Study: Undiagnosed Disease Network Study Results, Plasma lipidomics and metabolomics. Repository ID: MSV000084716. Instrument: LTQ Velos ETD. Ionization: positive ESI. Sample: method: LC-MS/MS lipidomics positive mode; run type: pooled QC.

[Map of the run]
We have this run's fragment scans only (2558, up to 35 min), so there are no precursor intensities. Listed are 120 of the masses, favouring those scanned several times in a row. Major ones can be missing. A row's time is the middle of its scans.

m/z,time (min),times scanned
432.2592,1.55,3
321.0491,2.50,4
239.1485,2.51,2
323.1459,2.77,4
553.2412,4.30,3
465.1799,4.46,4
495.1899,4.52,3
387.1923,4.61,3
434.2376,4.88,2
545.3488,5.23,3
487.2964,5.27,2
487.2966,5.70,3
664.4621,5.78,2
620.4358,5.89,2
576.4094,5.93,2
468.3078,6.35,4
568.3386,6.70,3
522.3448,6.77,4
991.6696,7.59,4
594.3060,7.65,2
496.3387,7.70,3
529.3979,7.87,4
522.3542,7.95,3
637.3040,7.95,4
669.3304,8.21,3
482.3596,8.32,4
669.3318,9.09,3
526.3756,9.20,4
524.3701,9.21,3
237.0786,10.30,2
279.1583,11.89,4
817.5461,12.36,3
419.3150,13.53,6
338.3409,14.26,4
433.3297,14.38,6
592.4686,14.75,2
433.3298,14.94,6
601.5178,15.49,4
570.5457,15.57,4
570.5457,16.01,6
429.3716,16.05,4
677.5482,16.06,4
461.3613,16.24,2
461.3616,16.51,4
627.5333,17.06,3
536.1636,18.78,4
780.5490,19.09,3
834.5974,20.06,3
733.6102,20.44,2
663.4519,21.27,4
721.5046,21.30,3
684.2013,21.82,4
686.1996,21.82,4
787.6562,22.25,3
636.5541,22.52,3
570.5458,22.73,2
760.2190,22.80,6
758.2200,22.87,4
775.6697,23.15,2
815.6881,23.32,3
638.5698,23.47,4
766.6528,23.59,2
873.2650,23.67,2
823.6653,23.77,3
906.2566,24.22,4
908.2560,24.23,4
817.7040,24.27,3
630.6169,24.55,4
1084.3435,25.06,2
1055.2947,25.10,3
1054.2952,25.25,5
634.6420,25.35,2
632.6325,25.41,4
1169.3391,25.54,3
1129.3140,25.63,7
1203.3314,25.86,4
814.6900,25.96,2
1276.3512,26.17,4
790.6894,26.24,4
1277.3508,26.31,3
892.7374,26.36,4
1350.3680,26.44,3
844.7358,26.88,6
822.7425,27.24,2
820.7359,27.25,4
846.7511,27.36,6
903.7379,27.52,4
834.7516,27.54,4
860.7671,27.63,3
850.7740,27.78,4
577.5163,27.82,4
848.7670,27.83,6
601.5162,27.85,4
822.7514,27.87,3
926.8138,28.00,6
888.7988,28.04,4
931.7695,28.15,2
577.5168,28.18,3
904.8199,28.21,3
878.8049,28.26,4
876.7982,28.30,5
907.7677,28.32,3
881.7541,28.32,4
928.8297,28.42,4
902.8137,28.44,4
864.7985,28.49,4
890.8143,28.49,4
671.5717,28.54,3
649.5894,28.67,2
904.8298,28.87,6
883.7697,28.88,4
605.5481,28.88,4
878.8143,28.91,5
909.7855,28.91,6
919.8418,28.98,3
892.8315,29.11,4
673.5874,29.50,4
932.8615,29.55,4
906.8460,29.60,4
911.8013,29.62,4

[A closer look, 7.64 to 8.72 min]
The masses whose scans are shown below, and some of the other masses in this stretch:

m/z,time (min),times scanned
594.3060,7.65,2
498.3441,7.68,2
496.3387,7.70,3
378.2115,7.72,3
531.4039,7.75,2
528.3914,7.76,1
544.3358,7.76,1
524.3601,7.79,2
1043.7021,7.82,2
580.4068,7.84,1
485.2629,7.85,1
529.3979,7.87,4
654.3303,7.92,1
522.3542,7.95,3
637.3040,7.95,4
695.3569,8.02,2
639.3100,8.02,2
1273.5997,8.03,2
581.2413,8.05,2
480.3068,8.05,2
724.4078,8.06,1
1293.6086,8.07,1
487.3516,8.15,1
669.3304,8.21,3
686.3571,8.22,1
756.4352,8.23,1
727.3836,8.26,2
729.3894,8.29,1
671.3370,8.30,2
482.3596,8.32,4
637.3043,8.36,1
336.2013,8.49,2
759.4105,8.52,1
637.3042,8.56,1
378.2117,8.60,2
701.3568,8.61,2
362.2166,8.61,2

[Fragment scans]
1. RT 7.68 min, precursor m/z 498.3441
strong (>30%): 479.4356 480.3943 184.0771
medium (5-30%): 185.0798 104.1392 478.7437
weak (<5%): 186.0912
Ion formula probably C24H51NO7P+. What was isolated is the M+2 isotope of that ion.

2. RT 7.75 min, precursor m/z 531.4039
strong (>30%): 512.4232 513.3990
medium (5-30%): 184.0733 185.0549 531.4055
Ion formula probably C33H55O5+. This scan alone may not settle the call. Some main peaks are unassigned, so the spectrum may be mixed.

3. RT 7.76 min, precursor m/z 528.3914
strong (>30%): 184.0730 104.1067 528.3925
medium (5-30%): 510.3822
Tentative formulas, best first: C28H55N3O4P+ 0.10. Precursor loses H2O to 510.3822. Fragments with one fitting formula: 104.1067 C5H14NO+. Often a marker: 104.1067 (choline); isomers are possible.

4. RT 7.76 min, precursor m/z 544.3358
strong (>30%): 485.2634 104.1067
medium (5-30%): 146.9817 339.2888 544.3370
Lipid LPC 18:1 (C26H52NO7P, [M+Na]+), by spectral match. Class: lysophosphatidylcholine.
Peaks:
104.1067: C5H14NO+
146.9817: C2H5NaO4P+
339.2888: C21H39O3+
485.2634: C23H43NaO7P+
544.3370: precursor

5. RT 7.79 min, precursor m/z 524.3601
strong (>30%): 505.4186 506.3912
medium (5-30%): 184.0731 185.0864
The ion is C26H53NO7P+. What was isolated is the M+2 isotope of that ion.

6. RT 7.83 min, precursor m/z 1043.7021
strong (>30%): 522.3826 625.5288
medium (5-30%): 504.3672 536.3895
Elutes with scan 4, and the two masses fit one molecule, C26H52NO7P, as [M+Na]+ there and [2M+H]+ here. So this ion is probably C52H105N2O14P2+.

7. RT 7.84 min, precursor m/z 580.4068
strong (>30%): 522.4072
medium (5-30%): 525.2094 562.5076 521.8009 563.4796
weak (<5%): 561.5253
Ion formula probably C28H59N3O7P+. This scan alone may not settle the call.

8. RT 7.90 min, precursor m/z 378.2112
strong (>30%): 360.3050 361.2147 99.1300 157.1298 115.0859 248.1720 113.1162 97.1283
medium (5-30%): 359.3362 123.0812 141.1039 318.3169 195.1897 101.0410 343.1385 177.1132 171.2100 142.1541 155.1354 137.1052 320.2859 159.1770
Fragments with one fitting formula: 171.2100 C12H27+, 115.0859 C5H11N2O+.

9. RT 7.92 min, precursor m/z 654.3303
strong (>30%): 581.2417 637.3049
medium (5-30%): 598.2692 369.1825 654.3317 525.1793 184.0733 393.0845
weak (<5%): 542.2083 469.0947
Ion formula probably C33H54NO8P2+.
Peaks:
184.0733: C5H15NO4P+
369.1825: C19H30O5P+
393.0845: C15H23O8P2+
525.1793: C25H35O8P2+
581.2417: C29H43O8P2+
598.2692: C29H46NO8P2+
637.3049: C33H51O8P2+
654.3317: precursor

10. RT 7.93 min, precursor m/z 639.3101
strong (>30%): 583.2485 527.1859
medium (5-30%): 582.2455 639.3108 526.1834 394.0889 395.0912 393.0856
Tentative formulas, best first: C31H47N2O12+ 0.12. Precursor loses C4H8 to 583.2485.

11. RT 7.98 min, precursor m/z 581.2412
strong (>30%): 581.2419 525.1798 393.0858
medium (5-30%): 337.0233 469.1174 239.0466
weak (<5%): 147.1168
Tentative formulas, best first: C29H43O8P2+ 0.19. Precursor loses C4H8 to 525.1798. Fragments with one fitting formula: 147.1168 C11H15+.

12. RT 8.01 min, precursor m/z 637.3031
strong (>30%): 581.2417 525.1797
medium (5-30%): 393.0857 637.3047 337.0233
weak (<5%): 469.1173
Ion formula probably C33H51O8P2+. This ion alone may not settle the call.
Peaks:
337.0233: C11H15O8P2+
393.0857: C15H23O8P2+
469.1173: C21H27O8P2+
525.1797: C25H35O8P2+
581.2417: C29H43O8P2+
637.3047: precursor

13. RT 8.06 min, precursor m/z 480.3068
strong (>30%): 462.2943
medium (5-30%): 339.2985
Ion formula probably C23H47NO7P+. This scan alone may not settle the call.

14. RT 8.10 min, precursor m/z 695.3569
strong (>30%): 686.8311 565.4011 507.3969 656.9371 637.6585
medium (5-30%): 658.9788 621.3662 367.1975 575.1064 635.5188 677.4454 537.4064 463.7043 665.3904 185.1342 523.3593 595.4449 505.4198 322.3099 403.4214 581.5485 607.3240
Ion formula probably C35H57N2O8P2+. This ion alone may not settle the call.

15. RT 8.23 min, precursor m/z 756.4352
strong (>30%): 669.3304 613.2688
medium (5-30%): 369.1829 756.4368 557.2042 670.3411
Tentative formulas, best first: C35H66NO16+ 0.63. If right, neutral C35H62O16, [M+NH4]+. If C35H66NO16+: peaks explained: 669.3304 C30H53O16+, 613.2688 C26H45O16+, 557.2042 C22H37O16+, 369.1829 C26H25O2+.

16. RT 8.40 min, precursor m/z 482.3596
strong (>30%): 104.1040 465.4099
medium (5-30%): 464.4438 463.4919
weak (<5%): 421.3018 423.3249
The ion is C24H53NO6P+. This scan alone may not settle the call. Some main peaks are unassigned, so the spectrum may be mixed.

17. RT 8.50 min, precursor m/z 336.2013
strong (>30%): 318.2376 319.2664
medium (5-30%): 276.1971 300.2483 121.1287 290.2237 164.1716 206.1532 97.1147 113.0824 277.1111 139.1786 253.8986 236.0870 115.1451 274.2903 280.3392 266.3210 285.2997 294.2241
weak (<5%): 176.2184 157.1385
Ion formula probably C15H30NO7+. This ion alone may not settle the call.

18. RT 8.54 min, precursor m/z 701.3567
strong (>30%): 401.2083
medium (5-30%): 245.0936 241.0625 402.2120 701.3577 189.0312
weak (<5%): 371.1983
Ion formula probably C35H59O10P2+.
Peaks:
189.0312: C7H10O4P+
241.0625: C11H14O4P+
245.0936: C11H18O4P+
401.2083: C20H34O6P+
701.3577: precursor

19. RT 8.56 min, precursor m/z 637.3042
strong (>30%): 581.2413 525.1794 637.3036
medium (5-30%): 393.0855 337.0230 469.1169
Tentative formulas, best first: C29H49O15+ 0.87. If right, neutral C29H48O15, [M+H]+. If C29H49O15+: assigned product ions: 581.2413 C25H41O15+, 525.1794 C21H33O15+, 469.1169 C17H25O15+, 393.0855 C11H21O15+. Precursor loses C4H8 to 581.2413.

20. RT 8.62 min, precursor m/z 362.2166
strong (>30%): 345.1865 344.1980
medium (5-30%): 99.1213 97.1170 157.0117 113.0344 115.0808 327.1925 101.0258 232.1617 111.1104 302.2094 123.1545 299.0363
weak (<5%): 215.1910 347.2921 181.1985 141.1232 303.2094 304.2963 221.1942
The ion is C17H32NO7+. This scan alone may not settle the call.

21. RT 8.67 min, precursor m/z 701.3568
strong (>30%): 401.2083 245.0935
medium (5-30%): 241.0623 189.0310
Ion formula probably C35H59O10P2+.
Peaks:
189.0310: C7H10O4P+
241.0623: C11H14O4P+
245.0935: C11H18O4P+
401.2083: C20H34O6P+

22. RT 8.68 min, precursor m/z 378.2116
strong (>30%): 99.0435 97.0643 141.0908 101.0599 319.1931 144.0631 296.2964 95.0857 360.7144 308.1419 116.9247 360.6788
Ion C17H32NO8+, likely [M+NH4]+ of C17H28O8; structure open. This scan alone may not settle the call.
Peaks:
95.0857: C7H11+
97.0643: C6H9O+
99.0435: C5H7O2+
101.0599: C5H9O2+
141.0908: C8H13O2+

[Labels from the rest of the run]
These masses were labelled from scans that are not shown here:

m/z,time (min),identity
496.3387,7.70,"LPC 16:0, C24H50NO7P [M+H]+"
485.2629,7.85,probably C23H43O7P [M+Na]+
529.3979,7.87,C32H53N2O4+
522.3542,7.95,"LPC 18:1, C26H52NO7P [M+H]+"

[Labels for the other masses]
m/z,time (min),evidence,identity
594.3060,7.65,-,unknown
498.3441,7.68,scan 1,perhaps an isotope peak of C24H51NO7P+
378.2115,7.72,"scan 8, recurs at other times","unknown (perhaps background, or a peak's tail)"
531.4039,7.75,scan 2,tentatively C33H55O5+ (the spectrum may be mixed)
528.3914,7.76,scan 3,unknown
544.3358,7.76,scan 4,"putatively LPC 18:1, C26H52NO7P [M+Na]+"
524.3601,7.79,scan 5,perhaps an isotope peak of C26H53NO7P+
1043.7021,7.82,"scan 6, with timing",probably [2M+H]+ of the molecule that gives 544.3358 (putatively LPC 18:1)
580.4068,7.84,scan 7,tentatively C28H59N3O7P+
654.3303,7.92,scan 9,tentatively C33H54NO8P2+
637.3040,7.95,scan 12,tentatively C33H51O8P2+
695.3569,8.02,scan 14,tentatively C35H57N2O8P2+
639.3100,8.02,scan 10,unknown
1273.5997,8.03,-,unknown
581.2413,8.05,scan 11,unknown
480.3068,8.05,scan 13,tentatively C23H47NO7P+
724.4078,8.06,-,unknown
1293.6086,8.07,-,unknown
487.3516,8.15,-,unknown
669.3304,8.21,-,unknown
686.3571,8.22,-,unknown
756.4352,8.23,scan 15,unknown
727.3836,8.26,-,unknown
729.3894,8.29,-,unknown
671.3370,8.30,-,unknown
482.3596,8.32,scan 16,probably C24H53NO6P+ (the spectrum may be mixed)
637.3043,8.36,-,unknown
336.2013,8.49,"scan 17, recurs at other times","tentatively C15H30NO7+ (perhaps background, or a peak's tail)"
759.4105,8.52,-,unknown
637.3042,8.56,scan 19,unknown
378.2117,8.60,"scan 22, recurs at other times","probably C17H28O8 [M+NH4]+ (perhaps background, or a peak's tail)"
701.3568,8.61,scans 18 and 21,tentatively C35H59O10P2+
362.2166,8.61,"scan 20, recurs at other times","probably C17H32NO7+ (perhaps background, or a peak's tail)"

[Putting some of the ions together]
- At 7.76 min, 2 masses probably come from one molecule, putatively LPC 18:1 (C26H52NO7P): 544.3358 [M+Na]+ and 1043.7021 [2M+H]+.